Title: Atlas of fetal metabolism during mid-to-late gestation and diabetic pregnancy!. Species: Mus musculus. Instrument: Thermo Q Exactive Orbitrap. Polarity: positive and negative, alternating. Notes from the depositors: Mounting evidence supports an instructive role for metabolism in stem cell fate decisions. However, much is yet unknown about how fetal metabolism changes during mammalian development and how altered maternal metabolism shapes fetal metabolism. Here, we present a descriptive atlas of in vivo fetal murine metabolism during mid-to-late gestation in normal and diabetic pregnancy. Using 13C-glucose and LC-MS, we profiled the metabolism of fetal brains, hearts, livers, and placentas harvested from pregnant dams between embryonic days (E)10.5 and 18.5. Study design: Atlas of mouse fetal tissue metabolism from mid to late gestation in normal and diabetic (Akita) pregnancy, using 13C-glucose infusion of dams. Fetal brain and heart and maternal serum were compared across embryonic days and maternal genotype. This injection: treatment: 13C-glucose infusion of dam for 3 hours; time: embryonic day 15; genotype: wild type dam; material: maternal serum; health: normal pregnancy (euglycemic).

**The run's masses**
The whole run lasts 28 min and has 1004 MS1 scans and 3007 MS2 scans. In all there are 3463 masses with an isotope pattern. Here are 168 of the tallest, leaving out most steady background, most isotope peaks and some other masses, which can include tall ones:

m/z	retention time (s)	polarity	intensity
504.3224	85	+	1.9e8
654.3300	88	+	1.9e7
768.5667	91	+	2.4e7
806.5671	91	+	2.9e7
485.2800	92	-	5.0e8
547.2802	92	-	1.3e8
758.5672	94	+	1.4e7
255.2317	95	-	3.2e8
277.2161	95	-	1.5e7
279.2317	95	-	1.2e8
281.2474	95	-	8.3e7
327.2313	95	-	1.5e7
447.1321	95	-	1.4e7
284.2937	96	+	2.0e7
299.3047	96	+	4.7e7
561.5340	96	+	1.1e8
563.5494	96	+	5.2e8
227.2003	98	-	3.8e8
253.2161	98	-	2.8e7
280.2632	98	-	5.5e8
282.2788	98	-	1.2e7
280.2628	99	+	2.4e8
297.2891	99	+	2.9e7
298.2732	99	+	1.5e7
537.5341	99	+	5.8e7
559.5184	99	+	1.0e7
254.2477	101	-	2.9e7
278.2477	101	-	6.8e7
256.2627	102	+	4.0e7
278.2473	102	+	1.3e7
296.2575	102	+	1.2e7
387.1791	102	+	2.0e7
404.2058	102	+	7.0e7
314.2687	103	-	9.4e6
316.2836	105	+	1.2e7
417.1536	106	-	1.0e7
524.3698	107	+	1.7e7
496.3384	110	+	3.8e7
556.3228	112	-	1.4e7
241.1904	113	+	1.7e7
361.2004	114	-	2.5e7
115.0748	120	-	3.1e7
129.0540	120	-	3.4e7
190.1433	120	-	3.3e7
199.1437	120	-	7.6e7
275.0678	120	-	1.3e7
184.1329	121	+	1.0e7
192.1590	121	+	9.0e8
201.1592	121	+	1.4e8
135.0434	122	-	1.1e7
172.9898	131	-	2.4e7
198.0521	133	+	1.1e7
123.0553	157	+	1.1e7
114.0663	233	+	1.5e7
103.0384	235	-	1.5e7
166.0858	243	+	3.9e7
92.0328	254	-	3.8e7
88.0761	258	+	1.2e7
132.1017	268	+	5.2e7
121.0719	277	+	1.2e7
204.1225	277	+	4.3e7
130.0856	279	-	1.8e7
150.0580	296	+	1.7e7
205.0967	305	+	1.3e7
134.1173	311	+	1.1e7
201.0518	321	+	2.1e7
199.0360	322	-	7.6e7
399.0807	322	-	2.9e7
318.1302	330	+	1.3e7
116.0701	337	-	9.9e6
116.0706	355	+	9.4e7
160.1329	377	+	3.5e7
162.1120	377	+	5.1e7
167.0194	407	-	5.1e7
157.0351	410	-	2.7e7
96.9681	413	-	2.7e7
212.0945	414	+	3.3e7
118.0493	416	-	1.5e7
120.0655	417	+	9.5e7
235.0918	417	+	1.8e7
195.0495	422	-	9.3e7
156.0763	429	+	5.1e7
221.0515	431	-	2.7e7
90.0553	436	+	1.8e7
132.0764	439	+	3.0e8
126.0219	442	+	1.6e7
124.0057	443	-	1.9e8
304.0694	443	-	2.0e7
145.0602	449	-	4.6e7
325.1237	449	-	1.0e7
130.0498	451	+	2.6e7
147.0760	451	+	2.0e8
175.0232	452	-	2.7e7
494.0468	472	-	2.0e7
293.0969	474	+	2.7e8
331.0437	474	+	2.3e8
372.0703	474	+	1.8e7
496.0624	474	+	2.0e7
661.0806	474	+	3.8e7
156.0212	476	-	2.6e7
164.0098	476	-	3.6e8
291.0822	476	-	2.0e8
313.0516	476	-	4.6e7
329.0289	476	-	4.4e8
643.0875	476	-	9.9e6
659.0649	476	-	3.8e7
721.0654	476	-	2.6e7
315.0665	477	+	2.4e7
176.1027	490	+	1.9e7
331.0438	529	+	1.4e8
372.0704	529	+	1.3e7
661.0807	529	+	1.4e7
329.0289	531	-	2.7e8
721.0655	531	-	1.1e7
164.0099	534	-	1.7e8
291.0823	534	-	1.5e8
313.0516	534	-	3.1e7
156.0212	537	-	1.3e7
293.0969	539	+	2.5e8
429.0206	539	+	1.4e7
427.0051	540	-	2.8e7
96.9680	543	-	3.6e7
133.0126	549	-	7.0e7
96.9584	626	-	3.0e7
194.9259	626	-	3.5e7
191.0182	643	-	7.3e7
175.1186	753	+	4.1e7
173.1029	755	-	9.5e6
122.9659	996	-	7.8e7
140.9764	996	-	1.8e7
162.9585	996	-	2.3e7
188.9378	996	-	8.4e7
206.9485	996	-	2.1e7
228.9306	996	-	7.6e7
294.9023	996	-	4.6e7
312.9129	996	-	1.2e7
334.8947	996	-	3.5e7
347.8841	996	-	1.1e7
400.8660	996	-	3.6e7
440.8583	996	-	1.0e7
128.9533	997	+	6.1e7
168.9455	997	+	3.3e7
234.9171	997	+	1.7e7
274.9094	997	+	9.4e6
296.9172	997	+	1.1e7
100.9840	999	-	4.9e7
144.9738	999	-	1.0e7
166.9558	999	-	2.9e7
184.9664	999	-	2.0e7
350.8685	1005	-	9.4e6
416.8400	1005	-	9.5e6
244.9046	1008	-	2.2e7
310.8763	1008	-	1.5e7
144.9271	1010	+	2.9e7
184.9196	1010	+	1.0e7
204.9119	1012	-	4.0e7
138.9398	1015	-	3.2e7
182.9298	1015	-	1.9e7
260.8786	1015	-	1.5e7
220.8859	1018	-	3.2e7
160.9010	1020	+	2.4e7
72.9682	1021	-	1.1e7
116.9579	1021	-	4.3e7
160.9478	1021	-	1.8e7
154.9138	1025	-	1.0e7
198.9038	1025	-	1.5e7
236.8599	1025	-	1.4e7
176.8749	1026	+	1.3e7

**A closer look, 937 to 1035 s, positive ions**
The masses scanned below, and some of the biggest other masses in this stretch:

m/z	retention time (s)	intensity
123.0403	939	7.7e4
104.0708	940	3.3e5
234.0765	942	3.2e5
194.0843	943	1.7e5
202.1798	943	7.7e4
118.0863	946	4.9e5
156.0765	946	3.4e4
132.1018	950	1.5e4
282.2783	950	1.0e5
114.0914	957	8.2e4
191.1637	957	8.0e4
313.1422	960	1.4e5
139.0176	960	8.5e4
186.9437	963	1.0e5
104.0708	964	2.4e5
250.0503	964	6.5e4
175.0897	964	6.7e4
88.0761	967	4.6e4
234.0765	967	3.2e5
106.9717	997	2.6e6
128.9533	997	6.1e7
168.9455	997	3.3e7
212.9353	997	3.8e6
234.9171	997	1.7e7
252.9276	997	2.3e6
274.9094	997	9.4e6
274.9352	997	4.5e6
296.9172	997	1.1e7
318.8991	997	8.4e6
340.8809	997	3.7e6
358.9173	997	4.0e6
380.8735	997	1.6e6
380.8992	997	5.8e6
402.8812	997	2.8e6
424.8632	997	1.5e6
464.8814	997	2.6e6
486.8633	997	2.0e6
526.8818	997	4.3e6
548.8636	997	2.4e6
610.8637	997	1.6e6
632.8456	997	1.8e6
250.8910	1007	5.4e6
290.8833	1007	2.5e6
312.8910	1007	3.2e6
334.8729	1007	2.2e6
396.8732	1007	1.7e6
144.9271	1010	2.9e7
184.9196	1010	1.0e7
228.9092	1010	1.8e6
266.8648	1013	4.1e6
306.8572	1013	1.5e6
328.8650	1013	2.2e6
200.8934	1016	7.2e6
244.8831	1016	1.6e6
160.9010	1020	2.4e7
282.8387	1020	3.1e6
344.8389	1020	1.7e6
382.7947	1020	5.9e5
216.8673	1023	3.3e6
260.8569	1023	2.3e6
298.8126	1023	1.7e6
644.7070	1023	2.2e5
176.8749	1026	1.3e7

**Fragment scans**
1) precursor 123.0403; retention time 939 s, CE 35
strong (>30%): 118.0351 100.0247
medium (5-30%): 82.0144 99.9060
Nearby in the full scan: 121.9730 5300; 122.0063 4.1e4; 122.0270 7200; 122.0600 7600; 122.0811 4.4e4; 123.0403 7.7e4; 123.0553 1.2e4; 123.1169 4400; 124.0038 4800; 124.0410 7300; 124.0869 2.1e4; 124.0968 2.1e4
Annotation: Probably not a sample metabolite as such: magnesium adduct ion, MgC4H7N2O+. (p = 0.90)

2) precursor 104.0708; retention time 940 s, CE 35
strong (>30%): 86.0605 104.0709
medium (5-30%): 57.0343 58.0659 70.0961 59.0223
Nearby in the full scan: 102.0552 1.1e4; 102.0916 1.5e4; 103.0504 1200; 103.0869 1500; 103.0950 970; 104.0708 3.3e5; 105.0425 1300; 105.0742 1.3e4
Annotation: [M+H]+ of C4H9NO2; best candidate, uncertain: 3-aminoisobutanoic acid, CC(CN)C(=O)O. (p = 0.62).
Assigned peaks: 104.0709: precursor | 86.0605: C4H8NO+ | 58.0659: C3H8N+ | 57.0343: C3H5O+
Possible structures for C4H9NO2 [M+H]+ (probability): 3-aminoisobutanoic acid, CC(CN)C(=O)O: 0.62 | none of these: 0.38

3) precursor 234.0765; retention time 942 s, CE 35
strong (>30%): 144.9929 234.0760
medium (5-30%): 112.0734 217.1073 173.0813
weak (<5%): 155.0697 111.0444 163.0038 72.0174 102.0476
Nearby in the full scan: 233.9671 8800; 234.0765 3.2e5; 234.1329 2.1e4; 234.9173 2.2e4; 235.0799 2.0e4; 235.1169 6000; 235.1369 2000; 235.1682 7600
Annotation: [M+Na]+ of C7H17NO4S; best candidate, uncertain: C[N+](C)(CCO)CCCS(=O)(=O)[O-]. (p = 0.59). Class: Organic sulfonic acids and derivatives.
Assigned peaks: 234.0760: precursor | 144.9929: C3H6NaO3S+ | 112.0734: C4H11NNaO+
Possible structures for C7H17NO4S [M+Na]+ (probability): C[N+](C)(CCO)CCCS(=O)(=O)[O-]: 0.59 | none of these: 0.41

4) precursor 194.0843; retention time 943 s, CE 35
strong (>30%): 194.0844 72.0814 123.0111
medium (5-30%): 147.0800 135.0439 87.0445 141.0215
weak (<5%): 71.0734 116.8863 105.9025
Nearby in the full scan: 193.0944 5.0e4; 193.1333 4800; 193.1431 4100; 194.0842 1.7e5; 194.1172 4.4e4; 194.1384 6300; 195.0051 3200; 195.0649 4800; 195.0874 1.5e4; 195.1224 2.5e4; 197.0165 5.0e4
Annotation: Best ion formula, uncertain: C7H16NO3S+. (p = 0.77).
Assigned peaks: 194.0844: precursor | 123.0111: C3H7O3S+ | 87.0445: C4H7O2+ | 72.0814: C4H10N+

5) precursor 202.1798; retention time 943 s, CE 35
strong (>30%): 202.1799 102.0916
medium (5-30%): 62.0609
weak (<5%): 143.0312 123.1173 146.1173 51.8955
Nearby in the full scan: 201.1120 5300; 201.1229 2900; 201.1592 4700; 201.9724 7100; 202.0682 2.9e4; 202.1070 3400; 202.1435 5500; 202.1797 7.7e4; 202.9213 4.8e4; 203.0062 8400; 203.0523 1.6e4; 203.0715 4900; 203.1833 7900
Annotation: [M+H]+ of C11H23NO2, probably 4-Hydroxy-1-(2-hydroxyethyl)-2,2,6,6-tetramethylpiperidine, CC1(C)CC(O)CC(C)(C)N1CCO. (p = 0.77) Class: Piperidines. The spectrum may be mixed.
Assigned peaks: 202.1799: precursor | 146.1173: C7H16NO2+ | 123.1173: C9H15+ | 102.0916: C5H12NO+ | 62.0609: C2H8NO+
Possible structures for C11H23NO2 [M+H]+ (probability): 4-Hydroxy-1-(2-hydroxyethyl)-2,2,6,6-tetramethylpiperidine, CC1(C)CC(O)CC(C)(C)N1CCO: 0.77 | 1-(2-hydroxyethyl)-2,2,5,6-tetramethylpiperidin-4-ol, CC1C(O)CC(C)(C)N(CCO)C1C: 0.04 | 1-(2-hydroxyethyl)-2,2,5,5-tetramethylpiperidin-4-ol, CC1(C)CN(CCO)C(C)(C)CC1O: 0.04 | none of these: 0.15

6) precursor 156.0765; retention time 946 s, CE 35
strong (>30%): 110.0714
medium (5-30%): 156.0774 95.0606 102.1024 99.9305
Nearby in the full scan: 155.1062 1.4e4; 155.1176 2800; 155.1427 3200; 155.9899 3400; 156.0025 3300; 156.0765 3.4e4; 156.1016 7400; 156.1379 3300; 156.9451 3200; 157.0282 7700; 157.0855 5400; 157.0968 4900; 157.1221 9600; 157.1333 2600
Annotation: Likely formula C6H9N3O2 ([M+H]+, ion C6H10N3O2+). (p = 0.77).
Assigned peaks: 156.0774: precursor | 110.0714: C5H8N3+ | 95.0606: C5H7N2+
Possible structures for C6H9N3O2 [M+H]+ (probability): histidine, NC(Cc1c[nH]cn1)C(=O)O: 0.38 | 3-Imidazolyl-alanine, NC(Cc1ncc[nH]1)C(=O)O: 0.08 | Cc1ncc(N)n1CC(=O)O (in silico): 0.05 | none of these: 0.49

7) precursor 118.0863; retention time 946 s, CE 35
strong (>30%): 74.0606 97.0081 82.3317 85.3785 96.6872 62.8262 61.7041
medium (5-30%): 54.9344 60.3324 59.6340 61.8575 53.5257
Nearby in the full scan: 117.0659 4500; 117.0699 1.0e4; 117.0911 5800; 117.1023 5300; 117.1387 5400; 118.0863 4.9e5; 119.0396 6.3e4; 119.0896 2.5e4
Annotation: Ion formula C5H12NO2+; adduct and structure open. Much of the strong signal is not assigned to this ion.

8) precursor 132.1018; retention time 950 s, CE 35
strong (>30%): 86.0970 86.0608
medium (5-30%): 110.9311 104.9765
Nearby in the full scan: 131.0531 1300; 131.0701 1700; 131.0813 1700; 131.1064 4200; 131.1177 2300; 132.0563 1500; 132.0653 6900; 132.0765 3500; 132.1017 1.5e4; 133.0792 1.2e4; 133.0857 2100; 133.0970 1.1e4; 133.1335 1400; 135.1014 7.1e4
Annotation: Likely formula C6H13NO2 ([M+H]+, ion C6H14NO2+). (p = 0.83). Class: Carboxylic acids and derivatives.
Assigned peaks: 86.0970: C5H12N+ | 86.0608: C4H8NO+
Possible structures for C6H13NO2 [M+H]+ (probability): Isoleucine, CCC(C)C(N)C(=O)O: 0.11 | none of these: 0.89

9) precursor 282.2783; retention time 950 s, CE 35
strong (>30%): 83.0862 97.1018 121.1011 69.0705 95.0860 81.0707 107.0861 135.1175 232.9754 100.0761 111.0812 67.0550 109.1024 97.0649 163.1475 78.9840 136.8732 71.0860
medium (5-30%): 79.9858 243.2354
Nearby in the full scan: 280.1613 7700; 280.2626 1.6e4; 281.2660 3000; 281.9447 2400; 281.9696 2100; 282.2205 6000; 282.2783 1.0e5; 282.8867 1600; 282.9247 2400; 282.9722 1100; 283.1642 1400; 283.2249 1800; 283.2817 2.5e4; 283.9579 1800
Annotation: Likely formula C18H35NO ([M+H]+, ion C18H36NO+). (p = 0.71). Class: Fatty Acyls.
Assigned peaks: 135.1175: C10H15+ | 121.1011: C9H13+ | 111.0812: C7H11O+ | 107.0861: C8H11+ | 100.0761: C5H10NO+ | 97.1018: C7H13+ | 97.0649: C6H9O+ | 95.0860: C7H11+ | 83.0862: C6H11+ | 81.0707: C6H9+ | 71.0860: C5H11+ | 69.0705: C5H9+ | 67.0550: C5H7+

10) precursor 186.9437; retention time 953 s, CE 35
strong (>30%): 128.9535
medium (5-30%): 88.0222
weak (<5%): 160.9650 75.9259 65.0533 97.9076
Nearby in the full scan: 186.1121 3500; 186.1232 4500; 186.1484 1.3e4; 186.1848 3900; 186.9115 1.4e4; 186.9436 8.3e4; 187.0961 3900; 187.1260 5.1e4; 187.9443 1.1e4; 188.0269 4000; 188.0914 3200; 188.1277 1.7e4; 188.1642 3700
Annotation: Likely inorganic or metal-containing ion. (p = 0.80) The spectrum may be mixed.

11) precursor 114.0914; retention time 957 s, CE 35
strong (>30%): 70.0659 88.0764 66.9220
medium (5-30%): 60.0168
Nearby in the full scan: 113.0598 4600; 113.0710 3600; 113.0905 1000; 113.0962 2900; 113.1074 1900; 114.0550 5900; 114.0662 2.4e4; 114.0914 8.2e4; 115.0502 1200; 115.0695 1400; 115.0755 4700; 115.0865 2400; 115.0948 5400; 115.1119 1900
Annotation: Best ion formula, uncertain: C6H12NO+. (p = 0.68).
Assigned peaks: 88.0764: C4H10NO+ | 70.0659: C4H8N+

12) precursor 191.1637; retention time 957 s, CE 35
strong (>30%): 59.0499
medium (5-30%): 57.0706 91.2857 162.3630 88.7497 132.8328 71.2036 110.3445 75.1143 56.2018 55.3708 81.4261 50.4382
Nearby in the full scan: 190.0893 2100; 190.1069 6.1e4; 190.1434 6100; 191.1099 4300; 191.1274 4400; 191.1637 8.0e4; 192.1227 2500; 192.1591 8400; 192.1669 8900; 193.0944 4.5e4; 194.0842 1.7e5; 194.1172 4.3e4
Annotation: Ion formula C10H23O3+; adduct and structure open. (p = 0.96).
Assigned peaks: 59.0499: C3H7O+ | 57.0706: C4H9+
Possible structures for C10H22O3 [M+H]+ (probability): 1-(1-butoxypropan-2-yloxy)propan-2-ol, CCCCOCC(C)OCC(C)O: 0.09 | CCC(C)(C)OOC(C)(CC)CO (in silico): 0.03 | none of these: 0.88

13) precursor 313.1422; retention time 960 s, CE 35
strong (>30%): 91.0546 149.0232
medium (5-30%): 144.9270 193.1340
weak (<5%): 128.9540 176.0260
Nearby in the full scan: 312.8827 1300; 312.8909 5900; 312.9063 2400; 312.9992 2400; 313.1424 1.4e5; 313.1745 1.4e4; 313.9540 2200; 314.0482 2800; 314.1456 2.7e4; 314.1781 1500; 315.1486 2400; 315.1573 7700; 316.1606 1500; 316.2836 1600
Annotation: [M+H]+ of C19H20O4; probably Benzyl butyl phthalate, CCCCOC(=O)c1ccccc1C(=O)OCc1ccccc1 or a near isomer. (p = 0.85). Class: Benzene and substituted derivatives.
Assigned peaks: 149.0232: C8H5O3+ | 91.0546: C7H7+

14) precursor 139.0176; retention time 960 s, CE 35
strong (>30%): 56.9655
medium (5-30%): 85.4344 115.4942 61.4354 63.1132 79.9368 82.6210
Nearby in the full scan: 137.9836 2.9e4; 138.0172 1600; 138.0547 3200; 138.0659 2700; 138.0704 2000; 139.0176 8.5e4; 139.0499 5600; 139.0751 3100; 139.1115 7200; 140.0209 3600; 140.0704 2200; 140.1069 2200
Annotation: Probably not a sample metabolite as such: calcium adduct ion, CaC4H7N2O+. This scan alone may not settle the call. (p = 0.90)

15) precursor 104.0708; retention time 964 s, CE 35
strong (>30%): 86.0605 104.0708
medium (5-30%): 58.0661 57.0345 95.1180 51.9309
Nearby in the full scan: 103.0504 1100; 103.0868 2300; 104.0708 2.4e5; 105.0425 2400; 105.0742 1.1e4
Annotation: [M+H]+ of C4H9NO2; best candidate, uncertain: 3-aminoisobutanoic acid, CC(CN)C(=O)O. (p = 0.62).
Assigned peaks: 104.0708: precursor | 86.0605: C4H8NO+ | 58.0661: C3H8N+ | 57.0345: C3H5O+
Possible structures for C4H9NO2 [M+H]+ (probability): 3-aminoisobutanoic acid, CC(CN)C(=O)O: 0.62 | none of these: 0.38

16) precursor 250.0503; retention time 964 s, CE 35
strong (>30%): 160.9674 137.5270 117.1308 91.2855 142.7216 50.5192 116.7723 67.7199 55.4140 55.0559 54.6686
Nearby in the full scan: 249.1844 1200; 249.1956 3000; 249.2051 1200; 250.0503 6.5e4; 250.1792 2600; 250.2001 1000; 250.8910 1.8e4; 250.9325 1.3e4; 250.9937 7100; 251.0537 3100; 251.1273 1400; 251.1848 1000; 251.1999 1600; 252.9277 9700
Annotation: Ion formula C7H17KNO4S+; adduct and structure open. This ion alone may not settle the call. Much of the strong signal is not assigned to this ion.

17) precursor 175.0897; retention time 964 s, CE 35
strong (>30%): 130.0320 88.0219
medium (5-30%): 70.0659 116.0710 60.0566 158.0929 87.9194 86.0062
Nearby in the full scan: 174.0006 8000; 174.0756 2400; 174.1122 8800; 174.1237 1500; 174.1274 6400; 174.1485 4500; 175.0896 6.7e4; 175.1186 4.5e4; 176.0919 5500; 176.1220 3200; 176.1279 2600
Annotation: [M+H]+ of C7H14N2OS; best candidate, uncertain: N,N-dimethylmorpholine-4-carbothioamide, CN(C)C(=S)N1CCOCC1. (p = 0.57).
Assigned peaks: 130.0320: C5H8NOS+ | 88.0219: C3H6NS+ | 86.0062: C3H4NS+ | 70.0659: C4H8N+
Possible structures for C7H14N2OS [M+H]+ (probability): N,N-dimethylmorpholine-4-carbothioamide, CN(C)C(=S)N1CCOCC1: 0.57 | none of these: 0.43

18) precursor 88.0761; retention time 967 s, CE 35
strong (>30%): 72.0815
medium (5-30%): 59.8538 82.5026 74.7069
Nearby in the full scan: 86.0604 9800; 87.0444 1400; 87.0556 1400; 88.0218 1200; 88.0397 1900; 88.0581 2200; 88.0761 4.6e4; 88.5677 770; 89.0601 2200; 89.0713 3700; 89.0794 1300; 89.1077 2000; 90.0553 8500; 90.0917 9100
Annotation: Ion formula C4H10NO+; adduct and structure open. This scan alone may not settle the call.

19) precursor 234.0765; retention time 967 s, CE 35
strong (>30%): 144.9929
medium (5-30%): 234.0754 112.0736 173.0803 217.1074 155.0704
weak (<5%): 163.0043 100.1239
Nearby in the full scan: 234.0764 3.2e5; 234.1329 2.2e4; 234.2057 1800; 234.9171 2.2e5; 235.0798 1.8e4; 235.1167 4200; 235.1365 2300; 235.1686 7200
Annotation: [M+Na]+ of C7H17NO4S; best candidate, uncertain: C[N+](C)(CCO)CCCS(=O)(=O)[O-]. (p = 0.59). Class: Organic sulfonic acids and derivatives.
Assigned peaks: 234.0754: precursor | 144.9929: C3H6NaO3S+ | 112.0736: C4H11NNaO+
Possible structures for C7H17NO4S [M+Na]+ (probability): C[N+](C)(CCO)CCCS(=O)(=O)[O-]: 0.59 | none of these: 0.41

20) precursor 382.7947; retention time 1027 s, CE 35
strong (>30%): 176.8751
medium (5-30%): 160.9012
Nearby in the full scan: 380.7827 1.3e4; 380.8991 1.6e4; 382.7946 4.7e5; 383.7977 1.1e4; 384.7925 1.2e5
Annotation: Likely inorganic or metal-containing ion. (p = 0.80)

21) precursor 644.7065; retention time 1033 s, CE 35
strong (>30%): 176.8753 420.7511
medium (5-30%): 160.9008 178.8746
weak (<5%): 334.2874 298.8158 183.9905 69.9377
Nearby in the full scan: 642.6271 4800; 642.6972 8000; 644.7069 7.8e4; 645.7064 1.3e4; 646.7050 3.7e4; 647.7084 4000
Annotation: Likely inorganic or metal-containing ion. (p = 0.80)

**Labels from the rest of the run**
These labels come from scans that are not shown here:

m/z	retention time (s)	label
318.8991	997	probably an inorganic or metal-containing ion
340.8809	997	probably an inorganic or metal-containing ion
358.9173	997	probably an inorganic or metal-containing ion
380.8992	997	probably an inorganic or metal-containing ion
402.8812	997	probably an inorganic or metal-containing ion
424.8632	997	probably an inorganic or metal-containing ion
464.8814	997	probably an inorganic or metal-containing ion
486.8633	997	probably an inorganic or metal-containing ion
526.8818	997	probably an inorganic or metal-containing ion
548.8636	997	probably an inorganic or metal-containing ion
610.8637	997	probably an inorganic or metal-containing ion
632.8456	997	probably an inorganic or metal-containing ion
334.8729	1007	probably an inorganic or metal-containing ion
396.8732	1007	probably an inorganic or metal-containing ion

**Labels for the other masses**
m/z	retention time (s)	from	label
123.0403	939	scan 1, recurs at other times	probably a magnesium adduct ion (perhaps background, or a peak's tail)
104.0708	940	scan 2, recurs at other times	tentatively 3-aminoisobutanoic acid, C4H9NO2 [M+H]+ (perhaps background, or a peak's tail)
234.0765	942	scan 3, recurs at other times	tentatively C[N+](C)(CCO)CCCS(=O)(=O)[O-], C7H17NO4S [M+Na]+, usually a lab contaminant (perhaps background, or a peak's tail)
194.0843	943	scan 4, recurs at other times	tentatively C7H16NO3S+ (perhaps background, or a peak's tail)
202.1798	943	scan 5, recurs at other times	likely 4-Hydroxy-1-(2-hydroxyethyl)-2,2,6,6-tetramethylpiperidine, C11H23NO2 [M+H]+ (the spectrum may be mixed), usually a lab contaminant (perhaps background, or a peak's tail)
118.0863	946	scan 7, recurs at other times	probably C5H12NO2+ (the spectrum may be mixed) (perhaps background, or a peak's tail)
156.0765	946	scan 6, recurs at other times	probably C6H9N3O2 [M+H]+ (perhaps background, or a peak's tail)
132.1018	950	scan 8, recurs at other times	probably C6H13NO2 [M+H]+ (perhaps background, or a peak's tail)
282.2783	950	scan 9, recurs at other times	probably C18H35NO [M+H]+ (perhaps background, or a peak's tail)
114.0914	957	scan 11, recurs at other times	tentatively C6H12NO+ (perhaps background, or a peak's tail)
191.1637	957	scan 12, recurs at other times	C10H23O3+ (perhaps background, or a peak's tail)
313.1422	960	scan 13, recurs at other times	likely Benzyl butyl phthalate or an isomer, C19H20O4 [M+H]+, usually a lab contaminant (perhaps background, or a peak's tail)
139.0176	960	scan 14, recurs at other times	probably a calcium adduct ion (perhaps background, or a peak's tail)
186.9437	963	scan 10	probably an inorganic or metal-containing ion
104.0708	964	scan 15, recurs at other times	tentatively 3-aminoisobutanoic acid, C4H9NO2 [M+H]+ (perhaps background, or a peak's tail)
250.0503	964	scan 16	probably C7H17KNO4S+ (the spectrum may be mixed)
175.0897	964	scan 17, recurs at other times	tentatively N,N-dimethylmorpholine-4-carbothioamide, C7H14N2OS [M+H]+ (perhaps background, or a peak's tail)
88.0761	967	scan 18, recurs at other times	probably C4H10NO+ (perhaps background, or a peak's tail)
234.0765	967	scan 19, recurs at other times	tentatively C[N+](C)(CCO)CCCS(=O)(=O)[O-], C7H17NO4S [M+Na]+, usually a lab contaminant (perhaps background, or a peak's tail)
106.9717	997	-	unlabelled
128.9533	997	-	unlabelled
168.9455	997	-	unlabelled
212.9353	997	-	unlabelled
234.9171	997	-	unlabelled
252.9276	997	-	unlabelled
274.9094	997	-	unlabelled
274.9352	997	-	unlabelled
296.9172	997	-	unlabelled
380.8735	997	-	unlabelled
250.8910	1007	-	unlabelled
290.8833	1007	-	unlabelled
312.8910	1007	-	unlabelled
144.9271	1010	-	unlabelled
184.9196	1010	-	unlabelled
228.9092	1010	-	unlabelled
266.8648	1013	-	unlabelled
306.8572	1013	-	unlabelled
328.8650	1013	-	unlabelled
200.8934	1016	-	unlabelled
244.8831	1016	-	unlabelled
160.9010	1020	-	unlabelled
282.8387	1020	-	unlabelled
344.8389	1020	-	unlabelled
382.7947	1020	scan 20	probably an inorganic or metal-containing ion
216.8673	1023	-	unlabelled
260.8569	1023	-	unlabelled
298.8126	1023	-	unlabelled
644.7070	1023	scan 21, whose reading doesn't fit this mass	unlabelled
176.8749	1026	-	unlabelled